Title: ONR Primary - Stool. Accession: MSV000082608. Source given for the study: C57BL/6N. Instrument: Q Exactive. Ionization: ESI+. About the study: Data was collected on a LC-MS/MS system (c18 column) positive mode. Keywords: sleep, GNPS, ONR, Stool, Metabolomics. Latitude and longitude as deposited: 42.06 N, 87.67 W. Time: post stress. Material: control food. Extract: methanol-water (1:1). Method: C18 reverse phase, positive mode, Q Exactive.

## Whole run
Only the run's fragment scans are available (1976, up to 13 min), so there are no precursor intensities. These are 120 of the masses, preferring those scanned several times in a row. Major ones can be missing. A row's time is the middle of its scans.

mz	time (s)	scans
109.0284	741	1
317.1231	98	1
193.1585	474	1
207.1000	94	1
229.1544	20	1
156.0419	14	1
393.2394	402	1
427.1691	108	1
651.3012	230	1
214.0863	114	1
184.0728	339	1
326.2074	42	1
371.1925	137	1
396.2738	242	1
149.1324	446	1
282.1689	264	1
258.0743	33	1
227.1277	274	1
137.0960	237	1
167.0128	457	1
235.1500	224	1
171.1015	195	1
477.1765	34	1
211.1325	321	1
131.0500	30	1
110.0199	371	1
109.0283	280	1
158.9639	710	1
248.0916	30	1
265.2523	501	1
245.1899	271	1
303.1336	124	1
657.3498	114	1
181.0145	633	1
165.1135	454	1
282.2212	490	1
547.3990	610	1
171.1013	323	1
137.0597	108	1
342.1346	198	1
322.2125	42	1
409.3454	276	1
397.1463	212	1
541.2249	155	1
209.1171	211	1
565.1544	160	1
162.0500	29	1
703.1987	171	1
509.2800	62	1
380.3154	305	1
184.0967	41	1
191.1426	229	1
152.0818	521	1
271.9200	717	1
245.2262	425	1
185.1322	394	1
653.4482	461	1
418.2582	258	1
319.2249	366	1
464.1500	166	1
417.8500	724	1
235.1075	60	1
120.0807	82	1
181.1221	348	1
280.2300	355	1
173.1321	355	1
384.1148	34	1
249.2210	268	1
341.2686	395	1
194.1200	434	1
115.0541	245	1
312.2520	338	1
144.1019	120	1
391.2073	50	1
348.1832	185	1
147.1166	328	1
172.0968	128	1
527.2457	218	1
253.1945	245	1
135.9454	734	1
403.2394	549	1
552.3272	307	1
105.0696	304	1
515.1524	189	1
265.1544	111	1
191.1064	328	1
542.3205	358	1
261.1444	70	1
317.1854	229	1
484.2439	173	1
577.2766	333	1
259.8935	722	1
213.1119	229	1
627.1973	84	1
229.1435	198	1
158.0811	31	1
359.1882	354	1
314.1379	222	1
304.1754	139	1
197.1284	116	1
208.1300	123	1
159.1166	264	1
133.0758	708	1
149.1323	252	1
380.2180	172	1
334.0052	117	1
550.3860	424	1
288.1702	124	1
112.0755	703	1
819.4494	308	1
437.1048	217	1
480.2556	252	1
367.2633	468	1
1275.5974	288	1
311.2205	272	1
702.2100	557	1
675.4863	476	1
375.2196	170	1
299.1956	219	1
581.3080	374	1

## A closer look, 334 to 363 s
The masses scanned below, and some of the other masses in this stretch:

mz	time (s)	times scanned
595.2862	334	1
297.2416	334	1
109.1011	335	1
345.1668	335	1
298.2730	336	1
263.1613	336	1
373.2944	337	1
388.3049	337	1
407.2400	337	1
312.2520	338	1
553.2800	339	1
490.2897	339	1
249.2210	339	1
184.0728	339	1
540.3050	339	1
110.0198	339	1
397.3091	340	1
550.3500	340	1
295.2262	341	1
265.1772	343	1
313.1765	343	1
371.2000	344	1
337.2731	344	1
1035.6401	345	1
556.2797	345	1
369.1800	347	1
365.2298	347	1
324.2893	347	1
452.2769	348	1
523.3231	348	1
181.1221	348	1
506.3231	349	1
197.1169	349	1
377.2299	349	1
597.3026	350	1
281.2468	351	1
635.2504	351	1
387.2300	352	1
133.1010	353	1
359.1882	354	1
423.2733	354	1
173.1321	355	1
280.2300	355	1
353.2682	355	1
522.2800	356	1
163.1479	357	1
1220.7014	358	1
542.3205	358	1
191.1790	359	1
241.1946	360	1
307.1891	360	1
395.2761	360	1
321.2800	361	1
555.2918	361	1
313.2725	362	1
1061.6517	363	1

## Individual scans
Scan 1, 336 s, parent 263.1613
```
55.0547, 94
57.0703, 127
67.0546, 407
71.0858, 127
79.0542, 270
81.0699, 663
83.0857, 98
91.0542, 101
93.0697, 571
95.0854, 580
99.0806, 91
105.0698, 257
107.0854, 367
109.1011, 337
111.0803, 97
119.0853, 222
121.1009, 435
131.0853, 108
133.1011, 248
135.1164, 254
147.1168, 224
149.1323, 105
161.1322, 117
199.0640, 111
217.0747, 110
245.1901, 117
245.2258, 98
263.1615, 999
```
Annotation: Tentative composition C14H24NaO3+. Estimated probability 0.72.
Assigned peaks:
263.1615 C14H24NaO3+ (precursor)
161.1322 C12H17+
149.1323 C11H17+
147.1168 C11H15+
135.1164 C10H15+
133.1011 C10H13+
131.0853 C10H11+
121.1009 C9H13+
119.0853 C9H11+
111.0803 C7H11O+
109.1011 C8H13+
107.0854 C8H11+
105.0698 C8H9+
99.0806 C6H11O+
95.0854 C7H11+
93.0697 C7H9+
91.0542 C7H7+
83.0857 C6H11+
81.0699 C6H9+
79.0542 C6H7+
71.0858 C5H11+
67.0546 C5H7+
57.0703 C4H9+
55.0547 C4H7+

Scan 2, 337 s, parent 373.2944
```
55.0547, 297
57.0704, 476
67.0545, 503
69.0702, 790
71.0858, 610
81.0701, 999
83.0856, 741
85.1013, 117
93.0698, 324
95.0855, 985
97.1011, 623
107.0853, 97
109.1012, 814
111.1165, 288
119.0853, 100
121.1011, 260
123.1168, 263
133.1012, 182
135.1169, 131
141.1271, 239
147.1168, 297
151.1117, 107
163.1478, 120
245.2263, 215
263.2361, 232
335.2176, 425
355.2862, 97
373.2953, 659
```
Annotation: A weak lead: MG 18:1;O, C21H40O5, [M+H]+. Estimated probability 0.56.
Assigned peaks:
373.2953 C21H41O5+ (precursor)
263.2361 C18H31O+
245.2263 C18H29+
163.1478 C12H19+
151.1117 C10H15O+
147.1168 C11H15+
141.1271 C9H17O+
135.1169 C10H15+
133.1012 C10H13+
123.1168 C9H15+
121.1011 C9H13+
119.0853 C9H11+
111.1165 C8H15+
109.1012 C8H13+
107.0853 C8H11+
97.1011 C7H13+
95.0855 C7H11+
93.0698 C7H9+
85.1013 C6H13+
83.0856 C6H11+
81.0701 C6H9+
71.0858 C5H11+
69.0702 C5H9+
67.0545 C5H7+
57.0704 C4H9+
55.0547 C4H7+

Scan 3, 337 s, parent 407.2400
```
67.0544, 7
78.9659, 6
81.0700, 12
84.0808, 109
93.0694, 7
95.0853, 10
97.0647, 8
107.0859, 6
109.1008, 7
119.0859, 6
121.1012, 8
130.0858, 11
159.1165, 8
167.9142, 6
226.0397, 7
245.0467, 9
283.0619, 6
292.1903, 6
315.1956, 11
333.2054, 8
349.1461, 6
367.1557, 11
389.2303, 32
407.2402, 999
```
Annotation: Neutral losses: H2O to 389.2303. Fragments with one fitting formula: 159.1165 C12H15+, 121.1012 C9H13+, 119.0859 C9H11+, 109.1008 C8H13+, 107.0859 C8H11+, 97.0647 C6H9O+, 95.0853 C7H11+, 93.0694 C7H9+, 84.0808 C5H10N+, 81.0700 C6H9+, 67.0544 C5H7+.

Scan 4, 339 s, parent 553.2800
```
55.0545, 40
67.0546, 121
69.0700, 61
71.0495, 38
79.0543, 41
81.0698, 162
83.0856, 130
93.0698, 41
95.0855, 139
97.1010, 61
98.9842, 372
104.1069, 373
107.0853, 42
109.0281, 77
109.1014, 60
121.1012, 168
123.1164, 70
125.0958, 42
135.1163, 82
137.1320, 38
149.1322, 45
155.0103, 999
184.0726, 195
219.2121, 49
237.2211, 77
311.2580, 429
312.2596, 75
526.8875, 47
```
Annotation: A weak lead: LPI 16:1, C25H47O12P, [M+H-H2O]+. Estimated probability 0.66.
Assigned peaks:
311.2580 C19H35O3+
237.2211 C16H29O+
155.0103 C3H8O5P+
149.1322 C11H17+
135.1163 C10H15+
125.0958 C8H13O+
123.1164 C9H15+
121.1012 C9H13+
109.1014 C8H13+
109.0281 C6H5O2+
107.0853 C8H11+
98.9842 H4O4P+
97.1010 C7H13+
95.0855 C7H11+
93.0698 C7H9+
83.0856 C6H11+
81.0698 C6H9+
79.0543 C6H7+
69.0700 C5H9+
67.0546 C5H7+
55.0545 C4H7+

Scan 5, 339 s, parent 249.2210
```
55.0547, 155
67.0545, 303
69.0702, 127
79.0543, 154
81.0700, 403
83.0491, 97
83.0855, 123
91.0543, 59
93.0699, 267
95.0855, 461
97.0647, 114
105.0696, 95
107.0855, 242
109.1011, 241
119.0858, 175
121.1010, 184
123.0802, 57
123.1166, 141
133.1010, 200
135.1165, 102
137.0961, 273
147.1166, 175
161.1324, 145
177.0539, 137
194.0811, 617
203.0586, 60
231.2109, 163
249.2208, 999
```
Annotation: The ion is C17H29O+. Estimated probability 1.00.
Assigned peaks:
249.2208 C17H29O+ (precursor)
231.2109 C17H27+ (loss of H2O)
161.1324 C12H17+ (loss of C5H12O)
147.1166 C11H15+
137.0961 C9H13O+
135.1165 C10H15+
133.1010 C10H13+
123.1166 C9H15+
123.0802 C8H11O+
121.1010 C9H13+
119.0858 C9H11+
109.1011 C8H13+
107.0855 C8H11+
105.0696 C8H9+
97.0647 C6H9O+
95.0855 C7H11+
93.0699 C7H9+
91.0543 C7H7+
83.0855 C6H11+
83.0491 C5H7O+
81.0700 C6H9+
79.0543 C6H7+
69.0702 C5H9+
67.0545 C5H7+
55.0547 C4H7+

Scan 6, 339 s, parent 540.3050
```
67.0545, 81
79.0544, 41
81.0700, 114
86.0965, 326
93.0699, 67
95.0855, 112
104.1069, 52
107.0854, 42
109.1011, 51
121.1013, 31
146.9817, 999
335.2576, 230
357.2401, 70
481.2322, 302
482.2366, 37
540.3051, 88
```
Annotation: A weak lead: LPC 18:3, C26H48NO7P, [M+Na]+. Estimated probability 0.64.
Assigned peaks:
540.3051 C26H48NNaO7P+ (precursor)
481.2322 C23H39NaO7P+ (loss of C3H9N)
335.2576 C21H35O3+
146.9817 C2H5NaO4P+
109.1011 C8H13+
107.0854 C8H11+
104.1069 C5H14NO+
95.0855 C7H11+
93.0699 C7H9+
86.0965 C5H12N+
81.0700 C6H9+
79.0544 C6H7+
67.0545 C5H7+

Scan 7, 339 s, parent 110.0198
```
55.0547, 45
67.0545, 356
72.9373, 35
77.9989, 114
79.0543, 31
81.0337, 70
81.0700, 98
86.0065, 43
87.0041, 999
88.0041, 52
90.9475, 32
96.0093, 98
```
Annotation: Unknown.

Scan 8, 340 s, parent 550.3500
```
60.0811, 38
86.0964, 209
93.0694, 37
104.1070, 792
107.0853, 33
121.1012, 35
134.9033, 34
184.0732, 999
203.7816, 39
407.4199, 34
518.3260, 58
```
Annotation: A weak lead: LPC 19:2;O, C27H52NO8P, [M+H]+. Estimated probability 0.62.
Assigned peaks:
518.3260 C26H49NO7P+ (loss of CH4O)
184.0732 C5H15NO4P+
104.1070 C5H14NO+
86.0964 C5H12N+

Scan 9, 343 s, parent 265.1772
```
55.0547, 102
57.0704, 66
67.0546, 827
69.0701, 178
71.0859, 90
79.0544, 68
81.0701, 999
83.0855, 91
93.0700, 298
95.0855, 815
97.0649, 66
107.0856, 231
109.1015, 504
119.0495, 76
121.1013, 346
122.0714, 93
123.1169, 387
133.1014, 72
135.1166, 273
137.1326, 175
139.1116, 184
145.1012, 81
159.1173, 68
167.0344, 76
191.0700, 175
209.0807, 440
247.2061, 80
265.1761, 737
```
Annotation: Fragments with one fitting formula: 139.1116 C9H15O+, 137.1326 C10H17+, 123.1169 C9H15+, 122.0714 C6H8N3+, 109.1015 C8H13+, 97.0649 C6H9O+, 95.0855 C7H11+, 83.0855 C6H11+, 81.0701 C6H9+, 71.0859 C5H11+, 69.0701 C5H9+, 67.0546 C5H7+, 57.0704 C4H9+, 55.0547 C4H7+. Tentative formulas, best first: C12H21N6O+, score 0.09.

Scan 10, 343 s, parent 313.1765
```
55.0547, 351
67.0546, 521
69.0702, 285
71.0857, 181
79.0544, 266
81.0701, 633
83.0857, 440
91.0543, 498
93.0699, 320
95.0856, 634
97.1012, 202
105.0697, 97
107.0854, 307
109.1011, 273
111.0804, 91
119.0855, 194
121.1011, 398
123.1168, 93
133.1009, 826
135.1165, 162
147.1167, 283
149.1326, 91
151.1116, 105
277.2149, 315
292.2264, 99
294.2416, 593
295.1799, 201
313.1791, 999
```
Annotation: Fragments with one fitting formula: 151.1116 C10H15O+, 149.1326 C11H17+, 147.1167 C11H15+, 135.1165 C10H15+, 133.1009 C10H13+, 123.1168 C9H15+, 121.1011 C9H13+, 119.0855 C9H11+, 111.0804 C7H11O+, 109.1011 C8H13+, 107.0854 C8H11+, 105.0697 C8H9+, 97.1012 C7H13+, 95.0856 C7H11+, 93.0699 C7H9+, 91.0543 C7H7+, 83.0857 C6H11+, 81.0701 C6H9+, 79.0544 C6H7+, 71.0857 C5H11+, 69.0702 C5H9+, 67.0546 C5H7+, 55.0547 C4H7+. Tentative formulas, best first: C13H30O6P+, score 0.11.

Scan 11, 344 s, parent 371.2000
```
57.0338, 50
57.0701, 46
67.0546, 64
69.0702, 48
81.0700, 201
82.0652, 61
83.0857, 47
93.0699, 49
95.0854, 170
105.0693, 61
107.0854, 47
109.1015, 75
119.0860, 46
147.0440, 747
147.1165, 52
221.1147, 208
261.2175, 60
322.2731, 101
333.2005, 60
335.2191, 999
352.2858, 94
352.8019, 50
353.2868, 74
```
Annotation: Fragments with one fitting formula: 147.1165 C11H15+, 109.1015 C8H13+, 105.0693 C8H9+, 95.0854 C7H11+, 82.0652 C5H8N+, 81.0700 C6H9+, 67.0546 C5H7+.

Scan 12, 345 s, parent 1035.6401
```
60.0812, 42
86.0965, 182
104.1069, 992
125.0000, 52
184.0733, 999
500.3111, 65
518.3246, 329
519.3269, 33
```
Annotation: Probably LPC 18:3, C26H48NO7P, as [2M+H]+. Another ion of the same compound would help confirm this. Estimated probability 0.82.
Assigned peaks:
184.0733 C5H15NO4P+
125.0000 C2H6O4P+
104.1069 C5H14NO+
86.0965 C5H12N+
60.0812 C3H10N+

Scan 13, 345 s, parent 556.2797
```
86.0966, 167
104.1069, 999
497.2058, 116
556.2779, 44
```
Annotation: Comes out with scan 12, and the two masses fit one molecule, C26H48NO7P, as [2M+H]+ there and [M+K]+ here. Probably LPC 18:3, C26H48NO7P, as [M+K]+. Estimated probability 0.73.
Assigned peaks:
556.2779 C26H48KNO7P+ (precursor)
497.2058 C23H39KO7P+ (loss of C3H9N)
104.1069 C5H14NO+
86.0966 C5H12N+

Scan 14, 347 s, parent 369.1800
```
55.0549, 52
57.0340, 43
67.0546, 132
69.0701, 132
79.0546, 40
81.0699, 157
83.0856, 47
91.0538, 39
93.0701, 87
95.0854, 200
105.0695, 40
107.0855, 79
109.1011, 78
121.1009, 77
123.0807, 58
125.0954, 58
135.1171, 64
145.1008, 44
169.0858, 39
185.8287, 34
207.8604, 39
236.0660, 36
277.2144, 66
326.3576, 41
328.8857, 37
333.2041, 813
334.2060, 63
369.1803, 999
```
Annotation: C18H31ClNaO4+; most likely C18H31ClO4 as [M+Na]+. No structure assigned. A better scan would help confirm this. Estimated probability 0.71.
Assigned peaks:
369.1803 C18H31ClNaO4+ (precursor)
333.2041 C18H30NaO4+ (loss of HCl)
277.2144 C16H30NaO2+ (loss of C2HClO2)
169.0858 C9H13O3+
145.1008 C11H13+
135.1171 C10H15+
125.0954 C8H13O+
123.0807 C8H11O+
121.1009 C9H13+
109.1011 C8H13+
107.0855 C8H11+
105.0695 C8H9+
95.0854 C7H11+
93.0701 C7H9+
91.0538 C7H7+
83.0856 C6H11+
81.0699 C6H9+
79.0546 C6H7+
69.0701 C5H9+
67.0546 C5H7+
57.0340 C3H5O+
55.0549 C4H7+

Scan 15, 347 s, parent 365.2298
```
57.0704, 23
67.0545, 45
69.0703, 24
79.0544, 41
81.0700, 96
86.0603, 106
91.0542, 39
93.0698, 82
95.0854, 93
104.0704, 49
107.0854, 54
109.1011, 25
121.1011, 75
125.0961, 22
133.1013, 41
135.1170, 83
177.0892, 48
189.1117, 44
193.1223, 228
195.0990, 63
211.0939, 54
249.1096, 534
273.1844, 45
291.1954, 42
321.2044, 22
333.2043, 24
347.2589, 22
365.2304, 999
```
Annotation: Fragments with one fitting formula: 135.1170 C10H15+, 133.1013 C10H13+, 121.1011 C9H13+, 107.0854 C8H11+, 104.0704 C4H10NO2+, 95.0854 C7H11+, 93.0698 C7H9+, 91.0542 C7H7+, 86.0603 C4H8NO+, 81.0700 C6H9+, 79.0544 C6H7+, 67.0545 C5H7+.

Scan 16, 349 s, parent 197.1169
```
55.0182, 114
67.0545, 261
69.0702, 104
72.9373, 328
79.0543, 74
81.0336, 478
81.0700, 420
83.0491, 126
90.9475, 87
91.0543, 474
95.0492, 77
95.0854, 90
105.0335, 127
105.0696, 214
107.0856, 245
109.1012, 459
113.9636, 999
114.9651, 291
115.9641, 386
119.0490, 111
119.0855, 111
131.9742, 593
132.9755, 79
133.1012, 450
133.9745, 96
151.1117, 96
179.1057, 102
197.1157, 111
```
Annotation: The ion is C11H17O3+. Estimated probability 1.00.
Chance of each structure for C11H16O3 [M+H]+:
7-(furan-2-yl)heptanoic acid, O=C(O)CCCCCCc1ccco1 (in silico) (12%)
something else (88%)
Assigned peaks:
197.1157 C11H17O3+ (precursor)
179.1057 C11H15O2+ (loss of H2O)
151.1117 C10H15O+ (loss of CH2O2)
133.1012 C10H13+ (loss of CH2O2 + H2O)
119.0855 C9H11+ (loss of C2H6O3)
119.0490 C8H7O+
109.1012 C8H13+ (loss of C3H4O3)
107.0856 C8H11+ (loss of C3H6O3)
105.0696 C8H9+ (loss of C3H8O3)
105.0335 C7H5O+
95.0854 C7H11+
95.0492 C6H7O+
91.0543 C7H7+
83.0491 C5H7O+
81.0700 C6H9+
81.0336 C5H5O+
79.0543 C6H7+
69.0702 C5H9+
67.0545 C5H7+
55.0182 C3H3O+

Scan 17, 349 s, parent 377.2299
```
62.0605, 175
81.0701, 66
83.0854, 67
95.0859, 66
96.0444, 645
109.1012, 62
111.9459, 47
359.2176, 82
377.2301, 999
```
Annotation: Tentative composition C20H34NaO5+. Another ion of the same compound would help confirm this.

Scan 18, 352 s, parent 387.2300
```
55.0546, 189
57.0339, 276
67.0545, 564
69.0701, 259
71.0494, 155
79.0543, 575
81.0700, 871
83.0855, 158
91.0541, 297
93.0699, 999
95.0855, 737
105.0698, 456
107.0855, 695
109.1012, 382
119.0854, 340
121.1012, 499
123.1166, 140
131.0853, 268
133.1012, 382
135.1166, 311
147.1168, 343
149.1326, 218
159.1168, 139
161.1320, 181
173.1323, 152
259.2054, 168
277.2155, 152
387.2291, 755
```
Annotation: Fragments with one fitting formula: 173.1323 C13H17+, 161.1320 C12H17+, 159.1168 C12H15+, 149.1326 C11H17+, 147.1168 C11H15+, 135.1166 C10H15+, 133.1012 C10H13+, 131.0853 C10H11+, 123.1166 C9H15+, 121.1012 C9H13+, 119.0854 C9H11+, 109.1012 C8H13+, 107.0855 C8H11+, 105.0698 C8H9+, 95.0855 C7H11+, 93.0699 C7H9+, 91.0541 C7H7+, 83.0855 C6H11+, 81.0700 C6H9+, 79.0543 C6H7+, 71.0494 C4H7O+, 69.0701 C5H9+, 67.0545 C5H7+, 57.0339 C3H5O+, 55.0546 C4H7+. Tentative formulas, best first: C27H31O2+, score 0.35.

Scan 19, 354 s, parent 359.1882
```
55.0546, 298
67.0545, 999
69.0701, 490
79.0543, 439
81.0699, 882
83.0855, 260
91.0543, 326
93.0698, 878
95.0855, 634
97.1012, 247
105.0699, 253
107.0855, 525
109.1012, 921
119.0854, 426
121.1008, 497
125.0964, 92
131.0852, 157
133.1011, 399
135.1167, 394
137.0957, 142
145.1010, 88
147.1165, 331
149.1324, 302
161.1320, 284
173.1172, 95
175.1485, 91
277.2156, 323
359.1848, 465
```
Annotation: Fragments with one fitting formula: 173.1172 C9H17O3+, 161.1320 C12H17+, 149.1324 C11H17+, 147.1165 C11H15+, 145.1010 C11H13+, 137.0957 C9H13O+, 135.1167 C10H15+, 133.1011 C10H13+, 131.0852 C10H11+, 125.0964 C8H13O+, 121.1008 C9H13+, 119.0854 C9H11+, 109.1012 C8H13+, 107.0855 C8H11+, 105.0699 C8H9+, 97.1012 C7H13+, 95.0855 C7H11+, 93.0698 C7H9+, 91.0543 C7H7+, 83.0855 C6H11+, 81.0699 C6H9+, 79.0543 C6H7+, 69.0701 C5H9+, 67.0545 C5H7+, 55.0546 C4H7+. Tentative formulas, best first: C18H31O5S+, score 0.43; C21H28ClN2O+, score 0.17.

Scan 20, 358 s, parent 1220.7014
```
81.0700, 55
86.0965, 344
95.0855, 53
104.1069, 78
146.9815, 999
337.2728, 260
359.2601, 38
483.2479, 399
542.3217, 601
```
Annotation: Fragments with one fitting formula: 104.1069 C5H14NO+, 95.0855 C7H11+, 86.0965 C5H12N+, 81.0700 C6H9+.

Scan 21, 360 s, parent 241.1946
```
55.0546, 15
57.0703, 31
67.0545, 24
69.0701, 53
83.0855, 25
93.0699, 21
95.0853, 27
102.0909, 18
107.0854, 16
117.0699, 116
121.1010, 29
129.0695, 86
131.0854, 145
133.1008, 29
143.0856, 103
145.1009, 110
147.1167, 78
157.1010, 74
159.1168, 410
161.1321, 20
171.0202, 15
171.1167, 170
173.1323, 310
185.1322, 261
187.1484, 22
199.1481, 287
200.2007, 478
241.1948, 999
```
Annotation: The ion is C18H25+. Estimated probability 0.99.
Assigned peaks:
241.1948 C18H25+ (precursor)
199.1481 C15H19+ (loss of C3H6)
187.1484 C14H19+ (loss of C4H6)
185.1322 C14H17+ (loss of C4H8)
173.1323 C13H17+ (loss of C5H8)
171.1167 C13H15+ (loss of C5H10)
161.1321 C12H17+ (loss of C6H8)
159.1168 C12H15+ (loss of C6H10)
157.1010 C12H13+ (loss of C6H12)
147.1167 C11H15+ (loss of C7H10)
145.1009 C11H13+ (loss of C7H12)
143.0856 C11H11+ (loss of C7H14)
133.1008 C10H13+
131.0854 C10H11+
129.0695 C10H9+
121.1010 C9H13+
117.0699 C9H9+
95.0853 C7H11+
93.0699 C7H9+
83.0855 C6H11+
69.0701 C5H9+
67.0545 C5H7+
57.0703 C4H9+

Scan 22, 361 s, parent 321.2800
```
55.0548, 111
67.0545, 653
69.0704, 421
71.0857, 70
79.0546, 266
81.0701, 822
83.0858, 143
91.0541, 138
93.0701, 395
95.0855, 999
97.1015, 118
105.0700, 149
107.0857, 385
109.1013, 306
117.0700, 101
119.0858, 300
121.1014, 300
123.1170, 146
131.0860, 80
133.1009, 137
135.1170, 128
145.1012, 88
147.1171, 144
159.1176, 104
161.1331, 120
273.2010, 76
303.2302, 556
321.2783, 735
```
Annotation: A weak lead: FA 20:2;O methyl ester, C21H38O3, [M+H-H2O]+. Estimated probability 0.81.
Assigned peaks:
321.2783 C21H37O2+ (precursor)
161.1331 C12H17+
159.1176 C12H15+
147.1171 C11H15+
145.1012 C11H13+
135.1170 C10H15+
133.1009 C10H13+
131.0860 C10H11+
123.1170 C9H15+
121.1014 C9H13+
119.0858 C9H11+
117.0700 C9H9+
109.1013 C8H13+
107.0857 C8H11+
105.0700 C8H9+
97.1015 C7H13+
95.0855 C7H11+
93.0701 C7H9+
91.0541 C7H7+
83.0858 C6H11+
81.0701 C6H9+
79.0546 C6H7+
71.0857 C5H11+
69.0704 C5H9+
67.0545 C5H7+
55.0548 C4H7+

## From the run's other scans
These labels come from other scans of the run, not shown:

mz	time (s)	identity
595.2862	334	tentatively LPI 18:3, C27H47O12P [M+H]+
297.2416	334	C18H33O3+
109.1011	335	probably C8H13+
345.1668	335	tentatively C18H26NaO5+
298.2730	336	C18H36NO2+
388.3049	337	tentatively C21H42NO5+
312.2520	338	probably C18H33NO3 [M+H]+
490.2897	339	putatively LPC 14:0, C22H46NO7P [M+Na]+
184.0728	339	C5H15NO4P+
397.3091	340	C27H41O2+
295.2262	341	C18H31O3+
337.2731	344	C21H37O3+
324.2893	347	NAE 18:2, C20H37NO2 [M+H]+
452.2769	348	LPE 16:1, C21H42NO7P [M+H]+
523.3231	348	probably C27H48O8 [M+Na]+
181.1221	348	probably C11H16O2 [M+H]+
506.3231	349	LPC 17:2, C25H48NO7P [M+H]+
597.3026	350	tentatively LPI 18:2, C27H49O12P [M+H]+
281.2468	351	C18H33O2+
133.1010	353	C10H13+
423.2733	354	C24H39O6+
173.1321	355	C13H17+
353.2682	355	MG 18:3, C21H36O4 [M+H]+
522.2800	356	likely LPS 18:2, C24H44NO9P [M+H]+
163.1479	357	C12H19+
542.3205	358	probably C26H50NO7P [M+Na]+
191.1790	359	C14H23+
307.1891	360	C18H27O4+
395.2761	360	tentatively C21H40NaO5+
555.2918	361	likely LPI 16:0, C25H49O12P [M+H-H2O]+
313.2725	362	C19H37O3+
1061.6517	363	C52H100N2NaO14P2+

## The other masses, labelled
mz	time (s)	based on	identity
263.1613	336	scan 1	tentatively C14H24NaO3+
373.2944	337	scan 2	tentatively MG 18:1;O, C21H40O5 [M+H]+
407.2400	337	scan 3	not assigned
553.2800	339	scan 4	tentatively LPI 16:1, C25H47O12P [M+H-H2O]+
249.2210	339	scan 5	C17H29O+
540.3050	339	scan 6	tentatively LPC 18:3, C26H48NO7P [M+Na]+
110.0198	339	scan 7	not assigned
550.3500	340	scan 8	tentatively LPC 19:2;O, C27H52NO8P [M+H]+
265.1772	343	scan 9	not assigned
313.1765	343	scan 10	not assigned
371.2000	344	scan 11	not assigned
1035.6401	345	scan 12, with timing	probably [2M+H]+ of the molecule that gives 556.2797 (likely LPC 18:3)
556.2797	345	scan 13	likely LPC 18:3, C26H48NO7P [M+K]+
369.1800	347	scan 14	probably C18H31ClO4 [M+Na]+
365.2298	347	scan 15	not assigned
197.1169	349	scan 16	C11H17O3+
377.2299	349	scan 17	tentatively C20H34NaO5+
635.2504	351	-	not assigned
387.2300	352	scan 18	not assigned
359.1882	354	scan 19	not assigned
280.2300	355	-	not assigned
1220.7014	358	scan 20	not assigned
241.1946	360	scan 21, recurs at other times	C18H25+ (perhaps background, or a peak's tail)
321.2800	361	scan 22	tentatively FA 20:2;O methyl ester, C21H38O3 [M+H-H2O]+

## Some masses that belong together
- At 345 s, 2 masses probably come from one molecule, likely LPC 18:3 (C26H48NO7P): 556.2797 [M+K]+ and 1035.6401 [2M+H]+.